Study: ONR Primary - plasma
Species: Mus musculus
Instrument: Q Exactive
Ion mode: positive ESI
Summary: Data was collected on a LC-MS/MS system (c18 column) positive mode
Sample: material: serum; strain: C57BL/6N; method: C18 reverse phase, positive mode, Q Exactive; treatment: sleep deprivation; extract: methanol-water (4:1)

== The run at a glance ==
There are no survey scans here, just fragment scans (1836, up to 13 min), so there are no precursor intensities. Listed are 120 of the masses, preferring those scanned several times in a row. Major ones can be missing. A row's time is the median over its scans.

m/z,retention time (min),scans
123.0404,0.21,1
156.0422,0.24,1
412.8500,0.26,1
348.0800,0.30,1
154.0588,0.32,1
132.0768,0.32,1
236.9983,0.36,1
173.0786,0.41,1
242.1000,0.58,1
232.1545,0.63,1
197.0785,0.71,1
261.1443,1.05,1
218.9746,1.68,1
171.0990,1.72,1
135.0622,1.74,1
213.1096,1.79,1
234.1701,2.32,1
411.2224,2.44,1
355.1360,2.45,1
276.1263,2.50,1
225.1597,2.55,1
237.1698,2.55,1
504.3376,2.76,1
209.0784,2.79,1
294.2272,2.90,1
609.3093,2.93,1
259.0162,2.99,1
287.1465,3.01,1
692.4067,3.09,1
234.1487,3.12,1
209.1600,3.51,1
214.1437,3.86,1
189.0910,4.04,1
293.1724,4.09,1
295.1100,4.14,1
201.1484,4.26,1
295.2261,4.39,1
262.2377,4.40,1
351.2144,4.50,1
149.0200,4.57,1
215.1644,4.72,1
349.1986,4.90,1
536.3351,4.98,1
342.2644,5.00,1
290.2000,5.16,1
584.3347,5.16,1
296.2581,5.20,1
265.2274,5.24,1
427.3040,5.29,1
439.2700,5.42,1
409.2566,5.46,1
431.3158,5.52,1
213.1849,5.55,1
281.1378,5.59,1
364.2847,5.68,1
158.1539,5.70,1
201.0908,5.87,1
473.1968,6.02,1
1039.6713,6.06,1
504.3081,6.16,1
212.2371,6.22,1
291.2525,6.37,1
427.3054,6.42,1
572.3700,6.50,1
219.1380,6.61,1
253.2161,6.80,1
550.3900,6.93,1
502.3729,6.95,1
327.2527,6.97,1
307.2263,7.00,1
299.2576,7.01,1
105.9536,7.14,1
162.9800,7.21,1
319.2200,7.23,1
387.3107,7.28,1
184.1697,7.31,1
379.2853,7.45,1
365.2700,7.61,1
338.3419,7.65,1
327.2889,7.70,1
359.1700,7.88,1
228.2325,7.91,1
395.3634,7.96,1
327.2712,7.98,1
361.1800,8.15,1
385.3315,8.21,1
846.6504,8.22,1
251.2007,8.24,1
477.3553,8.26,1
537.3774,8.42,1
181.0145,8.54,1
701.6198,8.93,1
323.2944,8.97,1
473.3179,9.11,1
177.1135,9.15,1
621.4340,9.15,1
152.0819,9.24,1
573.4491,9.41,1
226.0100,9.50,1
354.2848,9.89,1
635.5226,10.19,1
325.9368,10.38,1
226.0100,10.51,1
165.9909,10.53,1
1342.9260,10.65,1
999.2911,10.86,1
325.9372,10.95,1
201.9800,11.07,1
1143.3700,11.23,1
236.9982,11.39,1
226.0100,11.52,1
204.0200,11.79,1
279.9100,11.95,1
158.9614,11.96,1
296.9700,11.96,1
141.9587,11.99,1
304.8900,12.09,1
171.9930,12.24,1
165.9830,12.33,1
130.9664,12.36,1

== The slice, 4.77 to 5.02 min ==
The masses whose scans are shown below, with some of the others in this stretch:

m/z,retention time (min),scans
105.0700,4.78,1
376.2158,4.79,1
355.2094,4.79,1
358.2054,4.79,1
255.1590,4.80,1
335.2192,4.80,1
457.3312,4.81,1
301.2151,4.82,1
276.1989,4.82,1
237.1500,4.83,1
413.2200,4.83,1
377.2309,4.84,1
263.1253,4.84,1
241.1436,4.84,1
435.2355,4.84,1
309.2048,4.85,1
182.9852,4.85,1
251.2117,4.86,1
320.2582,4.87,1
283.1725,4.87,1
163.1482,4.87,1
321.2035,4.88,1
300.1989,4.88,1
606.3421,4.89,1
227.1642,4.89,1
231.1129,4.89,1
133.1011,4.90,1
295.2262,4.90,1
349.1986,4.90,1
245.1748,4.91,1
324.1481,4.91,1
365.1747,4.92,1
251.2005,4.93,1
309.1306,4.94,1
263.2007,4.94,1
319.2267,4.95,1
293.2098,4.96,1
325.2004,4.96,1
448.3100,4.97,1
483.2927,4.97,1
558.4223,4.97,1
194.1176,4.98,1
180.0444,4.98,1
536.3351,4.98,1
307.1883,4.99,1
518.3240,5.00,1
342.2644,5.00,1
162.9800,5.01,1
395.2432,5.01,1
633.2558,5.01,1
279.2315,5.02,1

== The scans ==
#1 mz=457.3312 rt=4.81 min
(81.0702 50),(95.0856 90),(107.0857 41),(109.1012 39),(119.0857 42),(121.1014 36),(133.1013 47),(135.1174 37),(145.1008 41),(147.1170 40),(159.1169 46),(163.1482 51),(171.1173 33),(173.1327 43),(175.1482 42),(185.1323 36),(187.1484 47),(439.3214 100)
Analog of 9-acetyl-17-hydroxy-10,14-dimethyl-20-oxahexacyclo[11.9.0.0<2,10>.0<4,9>.0<14, 19>.0<19,21>]docosane (CC(=O)C12CCCCC1CC1C3CC4OC45CC(O)CCC5(C)C3CCC12C); mass difference +70.0419, +C4H6O. Likely C29H44O4, observed as [M+H]+. Treat the relationship as a lead only.
Peaks: 439.3214: C29H43O3+ loss of H2O | 187.1484: C14H19+ | 185.1323: C14H17+ | 175.1482: C13H19+ | 173.1327: C13H17+ | 171.1173: C13H15+ | 159.1169: C12H15+ | 147.1170: C11H15+ | 145.1008: C11H13+ | 135.1174: C10H15+ | 133.1013: C10H13+ | 121.1014: C9H13+ | 119.0857: C9H11+ | 109.1012: C8H13+ | 107.0857: C8H11+ | 95.0856: C7H11+ | 81.0702: C6H9+

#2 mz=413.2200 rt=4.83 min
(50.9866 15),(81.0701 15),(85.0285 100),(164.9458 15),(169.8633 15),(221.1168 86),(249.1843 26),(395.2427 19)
Fragments with one fitting formula: 85.0285 C4H5O2+, 81.0701 C6H9+.

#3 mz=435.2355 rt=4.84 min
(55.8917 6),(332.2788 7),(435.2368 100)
Best ion formula, uncertain: C22H36NaO7+. This ion alone may not settle the call.

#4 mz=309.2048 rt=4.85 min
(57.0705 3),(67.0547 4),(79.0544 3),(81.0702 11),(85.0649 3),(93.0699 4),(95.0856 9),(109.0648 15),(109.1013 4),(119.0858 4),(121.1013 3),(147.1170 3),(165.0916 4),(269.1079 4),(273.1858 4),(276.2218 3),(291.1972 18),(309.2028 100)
Fragments with one fitting formula: 165.0916 C10H13O2+, 147.1170 C11H15+, 121.1013 C9H13+, 119.0858 C9H11+, 109.1013 C8H13+, 109.0648 C7H9O+, 95.0856 C7H11+, 93.0699 C7H9+, 85.0649 C5H9O+, 81.0702 C6H9+, 79.0544 C6H7+, 67.0547 C5H7+, 57.0705 C4H9+.

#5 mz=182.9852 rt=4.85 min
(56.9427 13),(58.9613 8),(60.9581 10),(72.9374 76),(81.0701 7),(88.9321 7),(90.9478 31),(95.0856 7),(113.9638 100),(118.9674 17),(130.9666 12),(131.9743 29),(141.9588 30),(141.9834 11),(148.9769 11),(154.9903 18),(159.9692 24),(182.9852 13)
Reads as inorganic or metal-containing ion.

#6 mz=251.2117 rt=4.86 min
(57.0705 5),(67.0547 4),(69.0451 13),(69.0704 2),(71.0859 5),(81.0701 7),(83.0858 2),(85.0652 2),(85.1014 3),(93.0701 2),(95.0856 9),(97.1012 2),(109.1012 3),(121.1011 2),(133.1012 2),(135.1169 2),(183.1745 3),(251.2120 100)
Formula candidates: C15H27N2O+, score 0.72. If right, neutral C15H26N2O, [M+H]+. If C15H27N2O+: assigned product ions: 183.1745 C12H23O+, 135.1169 C10H15+, 133.1012 C10H13+, 121.1011 C9H13+, 109.1012 C8H13+, 97.1012 C7H13+, 95.0856 C7H11+, 93.0701 C7H9+, 85.1014 C6H13+, 85.0652 C5H9O+, 83.0858 C6H11+, 81.0701 C6H9+, 71.0859 C5H11+, 69.0704 C5H9+, 69.0451 C3H5N2+, 67.0547 C5H7+, 57.0705 C4H9+.

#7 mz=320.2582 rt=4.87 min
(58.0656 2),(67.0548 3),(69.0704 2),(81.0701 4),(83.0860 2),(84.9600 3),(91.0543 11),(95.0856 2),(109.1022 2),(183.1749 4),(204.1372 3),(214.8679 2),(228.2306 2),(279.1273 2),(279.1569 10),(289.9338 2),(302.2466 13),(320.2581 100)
The ion is C20H34NO2+.

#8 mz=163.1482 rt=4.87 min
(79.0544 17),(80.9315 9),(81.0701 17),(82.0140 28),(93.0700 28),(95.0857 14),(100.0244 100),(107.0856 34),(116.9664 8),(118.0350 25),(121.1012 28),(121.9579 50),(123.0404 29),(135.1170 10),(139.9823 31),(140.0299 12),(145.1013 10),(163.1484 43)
The ion is C12H19+. May be an in-source fragment. Much of the strong signal is not assigned to this ion.

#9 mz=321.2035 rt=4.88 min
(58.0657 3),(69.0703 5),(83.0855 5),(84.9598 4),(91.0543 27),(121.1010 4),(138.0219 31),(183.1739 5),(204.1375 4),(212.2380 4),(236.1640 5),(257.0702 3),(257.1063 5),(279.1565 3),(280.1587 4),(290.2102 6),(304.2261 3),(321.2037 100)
Fragments with one fitting formula: 121.1010 C9H13+, 91.0543 C7H7+, 83.0855 C6H11+, 69.0703 C5H9+, 58.0657 C3H8N+. Possible markers: 91.0543 (benzyl or tropylium).

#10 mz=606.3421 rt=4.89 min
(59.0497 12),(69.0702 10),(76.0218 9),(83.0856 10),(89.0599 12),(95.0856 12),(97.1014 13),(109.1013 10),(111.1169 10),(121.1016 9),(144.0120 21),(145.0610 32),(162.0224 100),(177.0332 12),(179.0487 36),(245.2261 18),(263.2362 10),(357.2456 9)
C28H52N3O9S+; most likely C28H51N3O9S as [M+H]+. No structure assigned.
Peaks: 357.2456: C20H37O3S+ | 263.2362: C18H31O+ | 245.2261: C18H29+ | 162.0224: C5H8NO3S+ | 145.0610: C5H9N2O3+ | 144.0120: C5H6NO2S+ | 121.1016: C9H13+ | 111.1169: C8H15+ | 109.1013: C8H13+ | 97.1014: C7H13+ | 95.0856: C7H11+ | 89.0599: C4H9O2+ | 83.0856: C6H11+ | 76.0218: C2H6NS+ | 69.0702: C5H9+ | 59.0497: C3H7O+

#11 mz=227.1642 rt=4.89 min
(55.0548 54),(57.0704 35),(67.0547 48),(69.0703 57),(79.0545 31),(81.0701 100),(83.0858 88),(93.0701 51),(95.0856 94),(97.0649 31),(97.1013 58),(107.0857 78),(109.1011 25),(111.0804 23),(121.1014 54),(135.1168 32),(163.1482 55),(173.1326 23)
Tentatively Brassylic acid, O=C(O)CCCCCCCCCCCC(=O)O or a related isomer (C13H24O4, [M+H-H2O]+).
Peaks: 173.1326: C13H17+ loss of 3 H2O | 163.1482: C12H19+ loss of CH2O2 + H2O | 135.1168: C10H15+ loss of C3H8O3 | 121.1014: C9H13+ loss of C4H10O3 | 111.0804: C7H11O+ loss of C6H12O2 | 109.1011: C8H13+ loss of C5H10O3 | 107.0857: C8H11+ loss of C5H12O3 | 97.1013: C7H13+ loss of C6H10O3 | 97.0649: C6H9O+ loss of C7H14O2 | 95.0856: C7H11+ loss of C6H12O3 | 93.0701: C7H9+ loss of C6H14O3 | 83.0858: C6H11+ loss of C7H12O3 | 81.0701: C6H9+ loss of C7H14O3 | 79.0545: C6H7+ loss of C7H16O3 | 69.0703: C5H9+ loss of C8H14O3 | 67.0547: C5H7+ loss of C8H16O3 | 57.0704: C4H9+ loss of C9H14O3 | 55.0548: C4H7+ loss of C9H16O3

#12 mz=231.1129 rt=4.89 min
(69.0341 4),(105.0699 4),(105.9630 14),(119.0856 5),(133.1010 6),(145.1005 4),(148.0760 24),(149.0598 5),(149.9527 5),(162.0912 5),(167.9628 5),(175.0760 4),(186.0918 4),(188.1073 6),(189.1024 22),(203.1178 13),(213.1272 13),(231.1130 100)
Best ion formula, uncertain: C13H15N2O2+.
Peaks: 231.1130: C13H15N2O2+ (precursor) | 203.1178: C12H15N2O+ loss of CO | 189.1024: C11H13N2O+ loss of C2H2O | 188.1073: C12H14NO+ loss of HNCO | 186.0918: C12H12NO+ loss of CH3NO | 175.0760: C11H11O2+ loss of C2H4N2 | 162.0912: C10H12NO+ loss of C3H3NO | 149.0598: C9H9O2+ loss of C4H6N2 | 148.0760: C9H10NO+ loss of C4H5NO | 145.1005: C11H13+ loss of C2H2N2O2 | 133.1010: C10H13+ loss of C3H2N2O2 | 119.0856: C9H11+ loss of C4H4N2O2 | 105.0699: C8H9+ loss of C5H6N2O2 | 69.0341: C4H5O+ loss of C9H10N2O

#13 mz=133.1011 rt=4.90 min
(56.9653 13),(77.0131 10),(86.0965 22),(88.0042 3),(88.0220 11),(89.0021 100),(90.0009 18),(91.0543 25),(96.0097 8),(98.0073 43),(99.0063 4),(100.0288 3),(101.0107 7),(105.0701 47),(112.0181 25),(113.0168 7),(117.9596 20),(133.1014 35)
Losses from the precursor: C2H4 to 105.0701, C3H6 to 91.0543. Fragments with one fitting formula: 105.0701 C8H9+, 91.0543 C7H7+. Possible markers: 91.0543 (benzyl or tropylium).

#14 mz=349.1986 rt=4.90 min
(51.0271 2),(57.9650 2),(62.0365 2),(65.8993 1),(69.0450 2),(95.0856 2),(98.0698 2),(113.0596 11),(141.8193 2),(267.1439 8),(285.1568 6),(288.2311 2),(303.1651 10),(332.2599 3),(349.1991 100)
Best ion formula, uncertain: C18H30NaO5+. This ion alone may not settle the call.

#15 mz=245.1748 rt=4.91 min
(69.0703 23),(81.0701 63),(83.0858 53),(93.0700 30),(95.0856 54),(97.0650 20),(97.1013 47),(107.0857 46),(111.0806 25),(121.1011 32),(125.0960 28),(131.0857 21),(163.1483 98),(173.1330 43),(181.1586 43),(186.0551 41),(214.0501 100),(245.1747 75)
Appears at about the same time as scan 11, and together they fit one molecule, C13H24O4, as [M+H-H2O]+ there and [M+H]+ here. Tentatively Brassylic acid, O=C(O)CCCCCCCCCCCC(=O)O or a related isomer (C13H24O4, [M+H]+). Class: Fatty Acyls.
Peaks: 245.1747: C13H25O4+ (precursor) | 181.1586: C12H21O+ loss of CH2O2 + H2O | 173.1330: C13H17+ | 163.1483: C12H19+ | 131.0857: C10H11+ | 125.0960: C8H13O+ loss of C5H12O3 | 121.1011: C9H13+ | 111.0806: C7H11O+ loss of C6H14O3 | 107.0857: C8H11+ | 97.1013: C7H13+ loss of C6H12O4 | 97.0650: C6H9O+ loss of C7H16O3 | 95.0856: C7H11+ loss of C6H14O4 | 93.0700: C7H9+ | 83.0858: C6H11+ loss of C7H14O4 | 81.0701: C6H9+ loss of C7H16O4 | 69.0703: C5H9+ loss of C8H16O4

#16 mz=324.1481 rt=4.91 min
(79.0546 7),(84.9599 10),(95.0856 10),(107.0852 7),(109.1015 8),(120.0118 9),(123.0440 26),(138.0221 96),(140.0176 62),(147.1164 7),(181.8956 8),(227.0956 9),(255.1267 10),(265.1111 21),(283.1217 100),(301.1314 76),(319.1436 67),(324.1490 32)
Fragments with one fitting formula: 147.1164 C11H15+, 123.0440 C7H7O2+, 109.1015 C8H13+, 107.0852 C8H11+, 95.0856 C7H11+, 79.0546 C6H7+.

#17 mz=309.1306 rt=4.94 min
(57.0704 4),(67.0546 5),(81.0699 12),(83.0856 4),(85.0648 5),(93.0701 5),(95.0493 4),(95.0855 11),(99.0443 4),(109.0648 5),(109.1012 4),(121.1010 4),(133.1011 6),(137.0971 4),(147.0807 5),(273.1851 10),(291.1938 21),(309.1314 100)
Best ion formula, uncertain: C14H22NaO6+. This ion alone may not settle the call.
Peaks: 309.1314: C14H22NaO6+ (precursor) | 147.0807: C10H11O+ | 137.0971: C9H13O+ loss of C5H9NaO5 | 133.1011: C10H13+ loss of C4H9NaO6 | 121.1010: C9H13+ loss of C5H9NaO6 | 109.1012: C8H13+ | 109.0648: C7H9O+ | 99.0443: C5H7O2+ | 95.0855: C7H11+ | 95.0493: C6H7O+ | 93.0701: C7H9+ | 85.0648: C5H9O+ | 83.0856: C6H11+ | 81.0699: C6H9+ | 67.0546: C5H7+ | 57.0704: C4H9+

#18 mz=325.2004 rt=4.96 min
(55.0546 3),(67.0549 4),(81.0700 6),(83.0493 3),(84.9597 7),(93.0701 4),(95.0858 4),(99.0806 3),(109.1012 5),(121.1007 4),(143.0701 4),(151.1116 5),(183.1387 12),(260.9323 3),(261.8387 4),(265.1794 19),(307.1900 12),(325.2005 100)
Best ion formula, uncertain: C18H29O5+.
Peaks: 325.2005: C18H29O5+ (precursor) | 307.1900: C18H27O4+ loss of H2O | 265.1794: C16H25O3+ loss of C2H4O2 | 183.1387: C11H19O2+ loss of C7H10O3 | 151.1116: C10H15O+ loss of C8H14O4 | 143.0701: C7H11O3+ loss of C11H18O2 | 121.1007: C9H13+ | 109.1012: C8H13+ | 99.0806: C6H11O+ | 95.0858: C7H11+ | 93.0701: C7H9+ | 83.0493: C5H7O+ | 81.0700: C6H9+ | 67.0549: C5H7+ | 55.0546: C4H7+

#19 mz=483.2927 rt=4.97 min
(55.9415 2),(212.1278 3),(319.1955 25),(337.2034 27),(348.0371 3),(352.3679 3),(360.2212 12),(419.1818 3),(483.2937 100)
Best ion formula, uncertain: C24H44NaO8+. This ion alone may not settle the call.

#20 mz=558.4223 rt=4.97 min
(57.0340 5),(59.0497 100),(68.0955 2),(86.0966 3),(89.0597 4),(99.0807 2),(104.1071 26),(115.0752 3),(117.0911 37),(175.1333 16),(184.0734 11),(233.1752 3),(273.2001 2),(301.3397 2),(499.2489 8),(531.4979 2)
The ion is C27H60NO10+. Class: Organooxygen compounds.
Peaks: 175.1333: C9H19O3+ | 117.0911: C6H13O2+ | 59.0497: C3H7O+ | 57.0340: C3H5O+

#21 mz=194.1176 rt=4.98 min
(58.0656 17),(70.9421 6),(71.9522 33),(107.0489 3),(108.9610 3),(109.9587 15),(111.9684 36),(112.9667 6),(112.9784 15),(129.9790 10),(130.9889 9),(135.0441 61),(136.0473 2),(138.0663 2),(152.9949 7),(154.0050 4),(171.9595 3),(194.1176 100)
C11H16NO2+; most likely C11H16NO2 as [M]+. No structure assigned.

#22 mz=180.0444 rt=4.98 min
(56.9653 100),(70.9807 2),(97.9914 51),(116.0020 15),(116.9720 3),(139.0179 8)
Likely calcium adduct ion: CaC6H10N3O+.

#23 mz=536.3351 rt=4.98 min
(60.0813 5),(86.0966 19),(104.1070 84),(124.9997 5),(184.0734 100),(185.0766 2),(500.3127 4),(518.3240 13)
Tentatively the lipid LPC 18:2;O (C26H50NO8P, [M+H]+).
Peaks: 518.3240: C26H49NO7P+ loss of H2O | 500.3127: C26H47NO6P+ loss of 2 H2O | 184.0734: C5H15NO4P+ | 124.9997: C2H6O4P+ | 104.1070: C5H14NO+ | 86.0966: C5H12N+ | 60.0813: C3H10N+

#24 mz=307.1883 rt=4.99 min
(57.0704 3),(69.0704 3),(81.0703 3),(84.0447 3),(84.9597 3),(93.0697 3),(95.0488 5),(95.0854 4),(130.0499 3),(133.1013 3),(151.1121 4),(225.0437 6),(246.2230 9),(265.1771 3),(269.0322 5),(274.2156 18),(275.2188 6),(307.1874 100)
Losses from the precursor: C2H2O to 265.1771. Fragments with one fitting formula: 151.1121 C10H15O+, 130.0499 C5H8NO3+, 95.0854 C7H11+, 93.0697 C7H9+, 84.0447 C4H6NO+, 81.0703 C6H9+, 69.0704 C5H9+, 57.0704 C4H9+. Possible markers: 84.0447 (glutamate or glutamine fragment).

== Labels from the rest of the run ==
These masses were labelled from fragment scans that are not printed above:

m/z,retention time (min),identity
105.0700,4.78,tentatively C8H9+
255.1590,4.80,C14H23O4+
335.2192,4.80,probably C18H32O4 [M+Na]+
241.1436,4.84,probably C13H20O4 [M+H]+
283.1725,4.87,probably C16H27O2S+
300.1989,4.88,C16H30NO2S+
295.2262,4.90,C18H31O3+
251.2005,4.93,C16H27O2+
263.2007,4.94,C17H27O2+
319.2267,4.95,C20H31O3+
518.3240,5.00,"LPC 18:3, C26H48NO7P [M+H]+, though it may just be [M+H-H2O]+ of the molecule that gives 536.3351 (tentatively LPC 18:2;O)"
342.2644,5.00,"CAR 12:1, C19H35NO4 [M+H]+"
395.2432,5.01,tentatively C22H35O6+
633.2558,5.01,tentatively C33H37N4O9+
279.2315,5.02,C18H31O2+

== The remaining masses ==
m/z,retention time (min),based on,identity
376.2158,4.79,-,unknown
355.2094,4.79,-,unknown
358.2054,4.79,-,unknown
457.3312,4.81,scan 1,probably C29H44O4 [M+H]+
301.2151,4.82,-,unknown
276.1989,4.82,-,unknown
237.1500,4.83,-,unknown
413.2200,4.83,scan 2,unknown
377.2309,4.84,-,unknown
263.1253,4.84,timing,probably [M+Na]+ of the molecule that gives 241.1436 (C13H20O4)
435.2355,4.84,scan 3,tentatively C22H36NaO7+
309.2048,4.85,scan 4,unknown
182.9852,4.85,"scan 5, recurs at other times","probably an inorganic or metal-containing ion (perhaps background, or a peak's tail)"
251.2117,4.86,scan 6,unknown
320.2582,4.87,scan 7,probably C20H34NO2+
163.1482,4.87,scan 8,probably C12H19+ (the spectrum may be mixed)
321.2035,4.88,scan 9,unknown
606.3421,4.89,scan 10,probably C28H51N3O9S [M+H]+
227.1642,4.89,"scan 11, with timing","probably [M+H-H2O]+ of the molecule that gives 245.1748 (tentatively Brassylic acid or an isomer), usually a lab contaminant"
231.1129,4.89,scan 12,tentatively C13H15N2O2+
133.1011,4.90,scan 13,unknown
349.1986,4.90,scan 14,tentatively C18H30NaO5+
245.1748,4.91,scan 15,"tentatively Brassylic acid or an isomer, C13H24O4 [M+H]+, usually a lab contaminant"
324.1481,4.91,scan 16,unknown
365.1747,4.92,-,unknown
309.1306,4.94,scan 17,tentatively C14H22NaO6+
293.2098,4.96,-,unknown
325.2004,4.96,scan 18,tentatively C18H29O5+
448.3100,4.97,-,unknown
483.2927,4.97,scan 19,tentatively C24H44NaO8+
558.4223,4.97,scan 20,C27H60NO10+
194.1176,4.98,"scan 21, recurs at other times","probably C11H16NO2 [M]+ (perhaps background, or a peak's tail)"
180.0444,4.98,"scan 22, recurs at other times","probably a calcium adduct ion (perhaps background, or a peak's tail)"
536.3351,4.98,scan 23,"tentatively LPC 18:2;O, C26H50NO8P [M+H]+"
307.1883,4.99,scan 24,unknown
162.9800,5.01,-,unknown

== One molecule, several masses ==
- At 4.84 min, 2 masses probably come from one molecule, C13H20O4: 241.1436 [M+H]+ and 263.1253 [M+Na]+.
- At 4.91 min, 2 masses probably come from one molecule, tentatively Brassylic acid or an isomer (C13H24O4), usually a lab contaminant: 245.1748 [M+H]+ and 227.1642 [M+H-H2O]+.